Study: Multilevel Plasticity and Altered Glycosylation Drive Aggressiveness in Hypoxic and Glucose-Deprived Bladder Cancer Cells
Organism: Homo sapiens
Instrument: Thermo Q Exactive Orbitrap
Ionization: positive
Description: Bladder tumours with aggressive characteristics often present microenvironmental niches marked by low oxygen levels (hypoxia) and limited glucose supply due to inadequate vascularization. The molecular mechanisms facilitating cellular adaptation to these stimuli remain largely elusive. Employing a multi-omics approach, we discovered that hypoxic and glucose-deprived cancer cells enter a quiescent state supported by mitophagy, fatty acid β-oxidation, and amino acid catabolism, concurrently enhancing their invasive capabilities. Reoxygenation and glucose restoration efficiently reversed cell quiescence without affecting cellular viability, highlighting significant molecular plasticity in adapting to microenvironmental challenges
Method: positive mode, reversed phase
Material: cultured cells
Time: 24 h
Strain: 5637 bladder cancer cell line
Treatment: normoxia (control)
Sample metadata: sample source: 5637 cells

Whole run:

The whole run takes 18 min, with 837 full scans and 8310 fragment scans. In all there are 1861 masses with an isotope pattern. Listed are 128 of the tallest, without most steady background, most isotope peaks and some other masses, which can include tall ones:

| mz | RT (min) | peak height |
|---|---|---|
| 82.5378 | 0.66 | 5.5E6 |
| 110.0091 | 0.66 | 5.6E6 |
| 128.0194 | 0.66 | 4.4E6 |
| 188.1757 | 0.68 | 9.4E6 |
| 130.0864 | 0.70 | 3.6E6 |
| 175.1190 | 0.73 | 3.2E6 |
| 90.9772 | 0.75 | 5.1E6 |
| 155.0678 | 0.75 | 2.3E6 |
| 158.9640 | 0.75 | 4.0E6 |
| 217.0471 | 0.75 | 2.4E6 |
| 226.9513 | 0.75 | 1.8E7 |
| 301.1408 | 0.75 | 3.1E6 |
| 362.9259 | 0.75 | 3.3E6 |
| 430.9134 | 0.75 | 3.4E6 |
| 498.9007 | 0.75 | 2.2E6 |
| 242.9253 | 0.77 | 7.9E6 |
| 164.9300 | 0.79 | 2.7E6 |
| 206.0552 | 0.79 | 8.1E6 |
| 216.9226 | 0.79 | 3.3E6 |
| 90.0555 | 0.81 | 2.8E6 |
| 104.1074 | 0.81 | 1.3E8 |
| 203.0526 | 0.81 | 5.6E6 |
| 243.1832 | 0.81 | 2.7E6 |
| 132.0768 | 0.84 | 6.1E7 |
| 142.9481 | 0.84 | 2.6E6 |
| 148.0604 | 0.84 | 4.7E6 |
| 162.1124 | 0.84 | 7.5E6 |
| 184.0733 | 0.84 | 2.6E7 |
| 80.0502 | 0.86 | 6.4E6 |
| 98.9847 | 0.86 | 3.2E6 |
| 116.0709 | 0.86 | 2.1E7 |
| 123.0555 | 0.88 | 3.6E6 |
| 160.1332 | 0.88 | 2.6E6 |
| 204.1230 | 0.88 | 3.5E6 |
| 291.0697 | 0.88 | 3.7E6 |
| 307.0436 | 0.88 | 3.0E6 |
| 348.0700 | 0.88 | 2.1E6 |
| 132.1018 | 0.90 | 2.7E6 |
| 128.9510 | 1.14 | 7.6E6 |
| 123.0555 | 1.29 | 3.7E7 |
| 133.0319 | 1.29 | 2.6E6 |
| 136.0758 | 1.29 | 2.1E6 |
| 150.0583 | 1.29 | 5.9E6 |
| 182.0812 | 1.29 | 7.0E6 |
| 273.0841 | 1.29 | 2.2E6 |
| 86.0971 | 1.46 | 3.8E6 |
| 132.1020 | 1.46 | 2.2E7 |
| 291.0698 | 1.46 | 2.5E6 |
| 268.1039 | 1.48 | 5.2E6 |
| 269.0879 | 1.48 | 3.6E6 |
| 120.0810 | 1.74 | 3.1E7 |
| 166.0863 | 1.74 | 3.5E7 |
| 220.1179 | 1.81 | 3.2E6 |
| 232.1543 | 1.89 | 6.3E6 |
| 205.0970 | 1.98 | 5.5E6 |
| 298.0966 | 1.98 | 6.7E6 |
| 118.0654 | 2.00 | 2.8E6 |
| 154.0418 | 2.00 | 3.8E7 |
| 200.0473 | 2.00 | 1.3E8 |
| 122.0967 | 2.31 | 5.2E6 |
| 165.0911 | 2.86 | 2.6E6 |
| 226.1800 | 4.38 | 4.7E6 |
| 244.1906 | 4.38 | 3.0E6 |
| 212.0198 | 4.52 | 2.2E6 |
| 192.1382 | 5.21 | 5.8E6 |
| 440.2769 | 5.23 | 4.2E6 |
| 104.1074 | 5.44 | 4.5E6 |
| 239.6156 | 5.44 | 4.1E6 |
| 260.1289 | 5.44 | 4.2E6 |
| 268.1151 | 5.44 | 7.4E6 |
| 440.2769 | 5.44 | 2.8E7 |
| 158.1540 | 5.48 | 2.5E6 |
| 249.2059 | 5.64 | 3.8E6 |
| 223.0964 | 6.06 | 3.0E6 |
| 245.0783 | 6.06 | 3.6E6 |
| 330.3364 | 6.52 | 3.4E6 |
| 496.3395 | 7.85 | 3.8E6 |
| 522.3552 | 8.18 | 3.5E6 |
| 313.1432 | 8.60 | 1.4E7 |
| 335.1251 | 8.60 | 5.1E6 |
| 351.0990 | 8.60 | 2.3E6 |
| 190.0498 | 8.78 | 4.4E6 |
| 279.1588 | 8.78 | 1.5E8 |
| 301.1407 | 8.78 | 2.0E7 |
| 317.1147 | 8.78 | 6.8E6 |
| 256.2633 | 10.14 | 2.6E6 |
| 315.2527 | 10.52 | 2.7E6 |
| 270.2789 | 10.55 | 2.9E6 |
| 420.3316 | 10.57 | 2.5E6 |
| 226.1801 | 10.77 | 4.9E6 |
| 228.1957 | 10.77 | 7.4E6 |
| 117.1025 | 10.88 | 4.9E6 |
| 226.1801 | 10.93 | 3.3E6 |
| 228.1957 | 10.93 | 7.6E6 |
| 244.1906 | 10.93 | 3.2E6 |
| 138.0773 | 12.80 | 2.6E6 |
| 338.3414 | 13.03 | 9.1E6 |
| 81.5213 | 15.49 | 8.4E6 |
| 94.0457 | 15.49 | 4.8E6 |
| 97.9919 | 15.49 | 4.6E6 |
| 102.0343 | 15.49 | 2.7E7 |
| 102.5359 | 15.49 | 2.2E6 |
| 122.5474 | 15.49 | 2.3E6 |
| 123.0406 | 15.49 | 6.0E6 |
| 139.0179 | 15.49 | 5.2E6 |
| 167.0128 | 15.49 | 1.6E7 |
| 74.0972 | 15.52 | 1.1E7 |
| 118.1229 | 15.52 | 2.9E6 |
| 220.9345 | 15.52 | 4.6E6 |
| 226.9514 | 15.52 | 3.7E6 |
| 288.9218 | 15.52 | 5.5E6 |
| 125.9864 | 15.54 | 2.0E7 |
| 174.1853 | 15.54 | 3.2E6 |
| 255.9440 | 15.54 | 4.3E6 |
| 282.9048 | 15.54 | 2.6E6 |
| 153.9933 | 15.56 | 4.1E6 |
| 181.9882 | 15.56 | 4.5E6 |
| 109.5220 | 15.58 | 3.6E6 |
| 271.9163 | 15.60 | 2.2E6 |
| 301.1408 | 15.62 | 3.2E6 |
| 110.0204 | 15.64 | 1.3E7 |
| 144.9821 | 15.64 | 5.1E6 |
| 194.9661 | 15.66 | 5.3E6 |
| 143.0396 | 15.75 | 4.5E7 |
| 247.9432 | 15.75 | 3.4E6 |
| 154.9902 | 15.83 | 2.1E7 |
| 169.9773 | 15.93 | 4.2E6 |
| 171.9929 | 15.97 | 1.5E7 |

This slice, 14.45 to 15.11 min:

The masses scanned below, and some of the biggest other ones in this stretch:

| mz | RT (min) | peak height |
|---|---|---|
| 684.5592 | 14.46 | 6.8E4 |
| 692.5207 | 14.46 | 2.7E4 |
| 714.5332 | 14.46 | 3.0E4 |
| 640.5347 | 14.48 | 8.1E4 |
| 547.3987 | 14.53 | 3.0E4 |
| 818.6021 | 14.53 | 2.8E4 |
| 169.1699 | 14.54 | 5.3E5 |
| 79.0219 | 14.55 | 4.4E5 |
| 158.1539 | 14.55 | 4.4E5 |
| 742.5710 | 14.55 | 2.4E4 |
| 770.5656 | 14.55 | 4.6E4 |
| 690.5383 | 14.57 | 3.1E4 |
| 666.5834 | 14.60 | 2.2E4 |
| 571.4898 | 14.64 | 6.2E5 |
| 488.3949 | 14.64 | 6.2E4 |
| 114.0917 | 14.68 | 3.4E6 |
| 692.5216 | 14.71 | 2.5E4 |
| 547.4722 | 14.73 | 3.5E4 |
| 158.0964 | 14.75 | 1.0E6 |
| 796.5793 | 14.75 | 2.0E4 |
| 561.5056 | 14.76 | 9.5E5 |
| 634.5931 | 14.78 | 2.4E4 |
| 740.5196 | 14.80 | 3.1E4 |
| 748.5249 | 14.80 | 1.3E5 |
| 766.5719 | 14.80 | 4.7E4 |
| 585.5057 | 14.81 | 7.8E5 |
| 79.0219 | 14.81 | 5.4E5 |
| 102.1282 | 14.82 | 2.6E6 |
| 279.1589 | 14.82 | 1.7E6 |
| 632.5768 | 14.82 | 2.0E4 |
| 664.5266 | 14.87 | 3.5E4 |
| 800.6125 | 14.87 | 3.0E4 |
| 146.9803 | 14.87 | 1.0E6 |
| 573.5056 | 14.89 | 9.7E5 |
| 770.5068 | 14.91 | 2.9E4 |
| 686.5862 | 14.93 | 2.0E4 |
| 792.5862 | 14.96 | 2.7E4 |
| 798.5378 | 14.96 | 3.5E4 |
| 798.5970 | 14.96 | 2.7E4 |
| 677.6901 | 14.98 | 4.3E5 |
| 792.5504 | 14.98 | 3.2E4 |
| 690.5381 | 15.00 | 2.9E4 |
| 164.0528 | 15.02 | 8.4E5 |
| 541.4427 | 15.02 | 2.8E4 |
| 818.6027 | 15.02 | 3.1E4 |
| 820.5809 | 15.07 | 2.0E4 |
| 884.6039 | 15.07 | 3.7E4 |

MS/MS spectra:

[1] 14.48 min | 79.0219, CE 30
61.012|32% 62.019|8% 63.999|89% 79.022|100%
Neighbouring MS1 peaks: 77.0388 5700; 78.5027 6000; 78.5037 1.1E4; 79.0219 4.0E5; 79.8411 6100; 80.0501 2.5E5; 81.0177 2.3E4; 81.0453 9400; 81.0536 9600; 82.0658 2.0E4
Tentative composition C2H7OS+. Estimated probability 0.90.
Structure candidates for C2H6OS [M+H]+, most likely first: 0.41 Dimethyl sulfoxide, C[S+](C)[O-]; 0.04 2-Mercaptoethanol, OCCS; 0.55 none of these
Fragment ions: m/z 61.012 C2H5S+ (H2O lost); m/z 79.022 C2H7OS+ precursor

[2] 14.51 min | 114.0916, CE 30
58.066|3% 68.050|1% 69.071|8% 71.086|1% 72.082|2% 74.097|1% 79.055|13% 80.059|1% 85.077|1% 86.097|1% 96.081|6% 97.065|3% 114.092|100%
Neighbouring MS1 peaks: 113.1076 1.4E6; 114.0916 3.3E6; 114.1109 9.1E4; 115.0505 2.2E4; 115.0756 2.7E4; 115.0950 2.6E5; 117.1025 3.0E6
Likely Caprolactam, OC1=NCCCCC1 (C6H11NO, [M+H]+). Estimated probability 0.72.
Structure candidates for C6H11NO [M+H]+, most likely first: 0.72 Caprolactam, OC1=NCCCCC1; 0.28 none of these
Fragment ions: m/z 58.066 C3H8N+ (C3H4O lost); m/z 68.050 C4H6N+ (C2H6O lost); m/z 69.071 C5H9+ (CH3NO lost); m/z 71.086 C5H11+ (HNCO lost); m/z 72.082 C4H10N+ (C2H2O lost); m/z 79.055 C6H7+ (H2O + NH3 lost); m/z 86.097 C5H12N+ (CO lost); m/z 96.081 C6H10N+ (H2O lost); m/z 97.065 C6H9O+ (NH3 lost); m/z 114.092 C6H12NO+ precursor

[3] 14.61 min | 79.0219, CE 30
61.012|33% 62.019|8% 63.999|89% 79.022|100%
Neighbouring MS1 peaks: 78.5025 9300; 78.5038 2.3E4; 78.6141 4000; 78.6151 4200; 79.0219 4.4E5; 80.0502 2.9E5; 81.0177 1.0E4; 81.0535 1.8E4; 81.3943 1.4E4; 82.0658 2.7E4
Tentative composition C2H7OS+. Estimated probability 0.90.
Structure candidates for C2H6OS [M+H]+, most likely first: 0.41 Dimethyl sulfoxide, C[S+](C)[O-]; 0.04 2-Mercaptoethanol, OCCS; 0.55 none of these
Fragment ions: m/z 61.012 C2H5S+ (H2O lost); m/z 79.022 C2H7OS+ precursor

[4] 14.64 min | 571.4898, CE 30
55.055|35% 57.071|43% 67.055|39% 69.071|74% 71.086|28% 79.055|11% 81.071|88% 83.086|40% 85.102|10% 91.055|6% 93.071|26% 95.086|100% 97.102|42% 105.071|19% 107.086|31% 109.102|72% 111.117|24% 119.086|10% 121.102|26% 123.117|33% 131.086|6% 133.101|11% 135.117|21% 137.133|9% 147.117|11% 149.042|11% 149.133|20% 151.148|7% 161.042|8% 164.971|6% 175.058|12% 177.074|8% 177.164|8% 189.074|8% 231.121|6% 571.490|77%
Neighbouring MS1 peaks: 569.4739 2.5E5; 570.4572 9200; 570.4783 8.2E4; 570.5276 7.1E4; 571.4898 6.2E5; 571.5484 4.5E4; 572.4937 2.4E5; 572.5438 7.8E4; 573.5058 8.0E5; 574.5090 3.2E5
Fragments with one fitting formula: 151.148 C11H19+, 149.133 C11H17+, 137.133 C10H17+, 135.117 C10H15+, 131.086 C10H11+, 123.117 C9H15+, 121.102 C9H13+, 119.086 C9H11+, 111.117 C8H15+, 109.102 C8H13+, 107.086 C8H11+, 105.071 C8H9+, 97.102 C7H13+, 95.086 C7H11+, 93.071 C7H9+, 91.055 C7H7+, 85.102 C6H13+, 83.086 C6H11+, 81.071 C6H9+, 79.055 C6H7+, 71.086 C5H11+, 69.071 C5H9+, 67.055 C5H7+.

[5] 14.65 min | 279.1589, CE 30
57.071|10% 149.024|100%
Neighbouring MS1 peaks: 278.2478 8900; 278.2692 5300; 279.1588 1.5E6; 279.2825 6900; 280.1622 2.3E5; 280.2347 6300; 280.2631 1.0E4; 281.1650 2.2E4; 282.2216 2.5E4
Tentatively Dibutyl phthalate, CCCCOC(=O)c1ccccc1C(=O)OCCCC or a related isomer (C16H22O4, [M+H]+). Estimated probability 0.68. Class: Benzene and substituted derivatives.
Fragment ions: m/z 57.071 C4H9+; m/z 149.024 C8H5O3+

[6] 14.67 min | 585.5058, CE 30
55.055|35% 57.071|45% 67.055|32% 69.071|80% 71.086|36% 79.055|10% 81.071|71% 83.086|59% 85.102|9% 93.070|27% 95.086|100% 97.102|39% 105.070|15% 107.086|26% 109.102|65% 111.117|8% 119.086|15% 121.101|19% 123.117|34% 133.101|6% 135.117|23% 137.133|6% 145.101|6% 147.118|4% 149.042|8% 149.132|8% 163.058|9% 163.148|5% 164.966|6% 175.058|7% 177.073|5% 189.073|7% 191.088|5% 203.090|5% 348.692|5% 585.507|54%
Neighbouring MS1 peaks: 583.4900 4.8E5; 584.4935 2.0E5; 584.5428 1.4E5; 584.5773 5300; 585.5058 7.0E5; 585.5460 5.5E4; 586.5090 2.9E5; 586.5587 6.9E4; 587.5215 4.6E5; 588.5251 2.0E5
Fragments with one fitting formula: 145.101 C11H13+, 137.133 C10H17+, 135.117 C10H15+, 123.117 C9H15+, 121.101 C9H13+, 119.086 C9H11+, 111.117 C8H15+, 109.102 C8H13+, 107.086 C8H11+, 105.070 C8H9+, 97.102 C7H13+, 95.086 C7H11+, 93.070 C7H9+, 85.102 C6H13+, 83.086 C6H11+, 81.071 C6H9+, 79.055 C6H7+, 71.086 C5H11+, 69.071 C5H9+, 67.055 C5H7+.

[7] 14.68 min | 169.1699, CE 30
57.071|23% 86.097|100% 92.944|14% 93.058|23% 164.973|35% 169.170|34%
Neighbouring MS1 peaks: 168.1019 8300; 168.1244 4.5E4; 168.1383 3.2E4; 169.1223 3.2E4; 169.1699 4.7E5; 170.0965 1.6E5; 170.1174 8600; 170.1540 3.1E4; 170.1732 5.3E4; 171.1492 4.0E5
Likely formula C10H20N2 ([M+H]+, ion C10H21N2+). Estimated probability 0.77.
Structure candidates for C10H20N2 [M+H]+, most likely first: 0.27 4-Piperidinopiperidine, C1CCN(C2CCNCC2)CC1; 0.03 3-amino-4,4-dimethyl-2-propan-2-ylpentanenitrile, CC(C)C(C#N)C(N)C(C)(C)C; 0.03 2-(tert-butylamino)-3,3-dimethylbutanenitrile, CC(C)(C)NC(C#N)C(C)(C)C; 0.67 none of these
Fragment ions: m/z 57.071 C4H9+; m/z 86.097 C5H12N+ (C5H9N lost); m/z 169.170 C10H21N2+ precursor

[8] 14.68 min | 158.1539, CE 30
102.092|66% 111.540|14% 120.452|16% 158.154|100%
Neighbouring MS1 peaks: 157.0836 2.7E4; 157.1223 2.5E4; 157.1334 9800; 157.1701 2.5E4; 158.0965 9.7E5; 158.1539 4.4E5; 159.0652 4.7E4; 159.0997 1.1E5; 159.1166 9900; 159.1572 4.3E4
Composition C9H20NO+; not identified further. This scan alone may not settle the call. Estimated probability 0.96. The spectrum may be mixed.
Structure candidates for C9H19NO [M+H]+, most likely first: 0.42 N,N-dibutylformamide, CCCCN(C=O)CCCC; 0.58 none of these
Fragment ions: m/z 102.092 C5H12NO+ (C4H8 lost); m/z 158.154 C9H20NO+ precursor

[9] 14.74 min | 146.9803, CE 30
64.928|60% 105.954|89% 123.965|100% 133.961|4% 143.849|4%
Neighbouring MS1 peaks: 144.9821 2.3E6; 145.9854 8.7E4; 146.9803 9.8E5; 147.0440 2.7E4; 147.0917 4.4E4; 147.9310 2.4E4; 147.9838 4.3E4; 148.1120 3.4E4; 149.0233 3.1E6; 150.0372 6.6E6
Likely inorganic or metal-containing ion. Estimated probability 0.80.

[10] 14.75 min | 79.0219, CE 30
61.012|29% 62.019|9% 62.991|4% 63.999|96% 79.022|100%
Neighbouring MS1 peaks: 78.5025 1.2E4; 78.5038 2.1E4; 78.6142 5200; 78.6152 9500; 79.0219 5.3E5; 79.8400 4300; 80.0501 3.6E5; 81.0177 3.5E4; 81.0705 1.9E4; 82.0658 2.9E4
Tentative composition C2H7OS+. Estimated probability 0.90.
Structure candidates for C2H6OS [M+H]+, most likely first: 0.41 Dimethyl sulfoxide, C[S+](C)[O-]; 0.04 2-Mercaptoethanol, OCCS; 0.55 none of these
Fragment ions: m/z 61.012 C2H5S+ (H2O lost); m/z 62.991 CH3OS+ (CH4 lost); m/z 79.022 C2H7OS+ precursor

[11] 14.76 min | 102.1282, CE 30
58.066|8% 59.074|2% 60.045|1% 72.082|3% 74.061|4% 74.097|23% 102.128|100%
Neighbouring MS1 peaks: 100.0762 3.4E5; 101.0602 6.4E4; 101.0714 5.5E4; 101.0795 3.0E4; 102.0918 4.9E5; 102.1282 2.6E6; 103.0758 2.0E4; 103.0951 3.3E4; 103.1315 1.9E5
Likely Triethylamine, CCN(CC)CC (C6H15N, [M+H]+). Estimated probability 0.76. Class: Organonitrogen compounds.
Structure candidates for C6H15N [M+H]+, most likely first: 0.76 Triethylamine, CCN(CC)CC; 0.24 none of these
Fragment ions: m/z 58.066 C3H8N+ (C3H8 lost); m/z 72.082 C4H10N+ (C2H6 lost); m/z 74.097 C4H12N+ (C2H4 lost); m/z 102.128 C6H16N+ precursor

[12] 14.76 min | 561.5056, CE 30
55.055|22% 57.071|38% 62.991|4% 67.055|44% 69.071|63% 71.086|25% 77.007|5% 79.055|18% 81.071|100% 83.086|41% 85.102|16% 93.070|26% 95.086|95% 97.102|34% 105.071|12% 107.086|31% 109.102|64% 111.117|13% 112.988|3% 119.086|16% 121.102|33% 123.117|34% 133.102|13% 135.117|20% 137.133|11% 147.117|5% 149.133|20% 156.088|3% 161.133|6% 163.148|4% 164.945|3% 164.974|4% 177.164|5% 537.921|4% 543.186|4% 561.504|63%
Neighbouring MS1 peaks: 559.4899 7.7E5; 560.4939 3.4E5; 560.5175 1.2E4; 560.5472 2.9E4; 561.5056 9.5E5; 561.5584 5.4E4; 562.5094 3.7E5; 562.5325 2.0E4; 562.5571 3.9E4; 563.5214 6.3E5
Fragments with one fitting formula: 161.133 C12H17+, 149.133 C11H17+, 137.133 C10H17+, 135.117 C10H15+, 133.102 C10H13+, 123.117 C9H15+, 121.102 C9H13+, 119.086 C9H11+, 111.117 C8H15+, 109.102 C8H13+, 107.086 C8H11+, 105.071 C8H9+, 97.102 C7H13+, 95.086 C7H11+, 93.070 C7H9+, 85.102 C6H13+, 83.086 C6H11+, 81.071 C6H9+, 79.055 C6H7+, 71.086 C5H11+, 69.071 C5H9+, 67.055 C5H7+.

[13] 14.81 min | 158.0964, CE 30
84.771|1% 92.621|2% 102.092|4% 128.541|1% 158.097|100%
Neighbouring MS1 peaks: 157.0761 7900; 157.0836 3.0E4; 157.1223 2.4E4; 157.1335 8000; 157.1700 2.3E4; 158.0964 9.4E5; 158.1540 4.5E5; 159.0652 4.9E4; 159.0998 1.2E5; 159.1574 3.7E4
Tentative composition C11H12N+. This scan alone may not settle the call.

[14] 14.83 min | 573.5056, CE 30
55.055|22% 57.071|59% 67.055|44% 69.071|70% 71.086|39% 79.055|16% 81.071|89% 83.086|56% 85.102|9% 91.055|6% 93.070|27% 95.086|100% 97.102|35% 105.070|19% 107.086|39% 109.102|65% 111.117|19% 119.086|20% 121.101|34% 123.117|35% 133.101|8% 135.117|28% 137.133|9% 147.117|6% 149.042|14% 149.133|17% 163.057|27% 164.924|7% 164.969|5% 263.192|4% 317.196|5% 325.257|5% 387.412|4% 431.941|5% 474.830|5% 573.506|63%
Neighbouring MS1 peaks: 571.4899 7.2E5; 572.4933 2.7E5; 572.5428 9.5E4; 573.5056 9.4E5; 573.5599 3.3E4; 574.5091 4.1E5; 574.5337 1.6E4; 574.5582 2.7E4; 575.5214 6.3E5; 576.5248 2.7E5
Fragments with one fitting formula: 149.133 C11H17+, 147.117 C11H15+, 137.133 C10H17+, 135.117 C10H15+, 123.117 C9H15+, 121.101 C9H13+, 119.086 C9H11+, 111.117 C8H15+, 109.102 C8H13+, 107.086 C8H11+, 105.070 C8H9+, 97.102 C7H13+, 95.086 C7H11+, 93.070 C7H9+, 91.055 C7H7+, 85.102 C6H13+, 83.086 C6H11+, 81.071 C6H9+, 79.055 C6H7+, 71.086 C5H11+, 69.071 C5H9+, 55.055 C4H7+.

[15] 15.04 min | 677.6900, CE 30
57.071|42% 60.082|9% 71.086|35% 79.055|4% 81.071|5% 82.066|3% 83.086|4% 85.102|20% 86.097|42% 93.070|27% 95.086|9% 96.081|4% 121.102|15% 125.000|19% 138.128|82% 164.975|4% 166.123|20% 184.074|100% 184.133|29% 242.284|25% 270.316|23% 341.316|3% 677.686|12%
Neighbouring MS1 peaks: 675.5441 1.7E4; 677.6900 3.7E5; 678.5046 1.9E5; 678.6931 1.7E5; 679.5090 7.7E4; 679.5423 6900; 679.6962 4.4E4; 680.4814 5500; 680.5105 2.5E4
Fragments with one fitting formula: 138.128 C9H16N+, 121.102 C9H13+, 95.086 C7H11+, 93.070 C7H9+, 86.097 C5H12N+, 85.102 C6H13+, 81.071 C6H9+, 71.086 C5H11+.

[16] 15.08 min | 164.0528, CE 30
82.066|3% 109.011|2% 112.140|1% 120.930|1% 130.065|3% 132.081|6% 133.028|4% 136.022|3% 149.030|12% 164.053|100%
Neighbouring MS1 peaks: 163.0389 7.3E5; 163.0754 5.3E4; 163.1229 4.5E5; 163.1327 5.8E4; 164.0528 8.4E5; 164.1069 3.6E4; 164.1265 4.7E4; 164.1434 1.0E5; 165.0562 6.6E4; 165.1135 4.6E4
Likely formula C9H9NS ([M+H]+, ion C9H10NS+). Estimated probability 0.83.
Structure candidates for C9H9NS [M+H]+, most likely first: 0.43 2-ethyl-1,3-benzothiazole, CCc1nc2ccccc2s1; 0.57 none of these
Fragment ions: m/z 82.066 C5H8N+ (C4H2S lost); m/z 109.011 C6H5S+ (C3H5N lost); m/z 130.065 C9H8N+ (H2S lost); m/z 132.081 C9H10N+ (S lost); m/z 136.022 C7H6NS+ (C2H4 lost); m/z 149.030 C8H7NS+•; m/z 164.053 C9H10NS+ precursor

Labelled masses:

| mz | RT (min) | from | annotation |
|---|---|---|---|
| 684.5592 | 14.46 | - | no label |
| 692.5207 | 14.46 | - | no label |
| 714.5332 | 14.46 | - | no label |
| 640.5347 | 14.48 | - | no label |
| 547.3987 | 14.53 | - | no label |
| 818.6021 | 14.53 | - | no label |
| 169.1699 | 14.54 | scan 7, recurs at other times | probably C10H20N2 [M+H]+ (perhaps background, or a peak's tail) |
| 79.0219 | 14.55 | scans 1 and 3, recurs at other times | tentatively C2H7OS+ (perhaps background, or a peak's tail) |
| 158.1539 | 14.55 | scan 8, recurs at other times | probably C9H20NO+ (the spectrum may be mixed) (perhaps background, or a peak's tail) |
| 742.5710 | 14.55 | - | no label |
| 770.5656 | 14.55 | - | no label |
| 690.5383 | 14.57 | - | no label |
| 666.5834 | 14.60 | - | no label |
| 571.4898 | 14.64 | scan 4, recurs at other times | no label (perhaps background, or a peak's tail) |
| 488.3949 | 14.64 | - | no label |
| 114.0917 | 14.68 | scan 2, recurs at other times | likely Caprolactam, C6H11NO [M+H]+, usually a lab contaminant (perhaps background, or a peak's tail) |
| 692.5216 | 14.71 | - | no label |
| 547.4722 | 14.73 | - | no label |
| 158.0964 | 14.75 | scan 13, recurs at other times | tentatively C11H12N+ (perhaps background, or a peak's tail) |
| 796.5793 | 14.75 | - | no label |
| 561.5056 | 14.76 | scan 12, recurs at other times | no label (perhaps background, or a peak's tail) |
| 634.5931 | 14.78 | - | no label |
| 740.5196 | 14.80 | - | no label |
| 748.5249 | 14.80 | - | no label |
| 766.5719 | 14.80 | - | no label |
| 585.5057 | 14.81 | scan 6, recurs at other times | no label (perhaps background, or a peak's tail) |
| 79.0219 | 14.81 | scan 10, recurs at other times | tentatively C2H7OS+ (perhaps background, or a peak's tail) |
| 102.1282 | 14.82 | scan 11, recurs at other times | likely Triethylamine, C6H15N [M+H]+, usually a lab contaminant (perhaps background, or a peak's tail) |
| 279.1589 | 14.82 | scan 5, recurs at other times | tentatively Dibutyl phthalate or an isomer, C16H22O4 [M+H]+, usually a lab contaminant (perhaps background, or a peak's tail) |
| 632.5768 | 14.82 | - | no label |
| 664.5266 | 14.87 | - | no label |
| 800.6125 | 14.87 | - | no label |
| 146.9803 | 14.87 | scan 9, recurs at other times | probably an inorganic or metal-containing ion (perhaps background, or a peak's tail) |
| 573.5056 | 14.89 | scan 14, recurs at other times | no label (perhaps background, or a peak's tail) |
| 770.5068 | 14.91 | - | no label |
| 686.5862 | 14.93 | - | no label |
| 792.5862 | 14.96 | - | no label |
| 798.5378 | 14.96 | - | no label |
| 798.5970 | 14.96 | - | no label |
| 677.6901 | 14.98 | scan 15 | no label |
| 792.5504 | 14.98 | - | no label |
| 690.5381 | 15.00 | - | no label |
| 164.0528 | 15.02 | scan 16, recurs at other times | probably C9H9NS [M+H]+ (perhaps background, or a peak's tail) |
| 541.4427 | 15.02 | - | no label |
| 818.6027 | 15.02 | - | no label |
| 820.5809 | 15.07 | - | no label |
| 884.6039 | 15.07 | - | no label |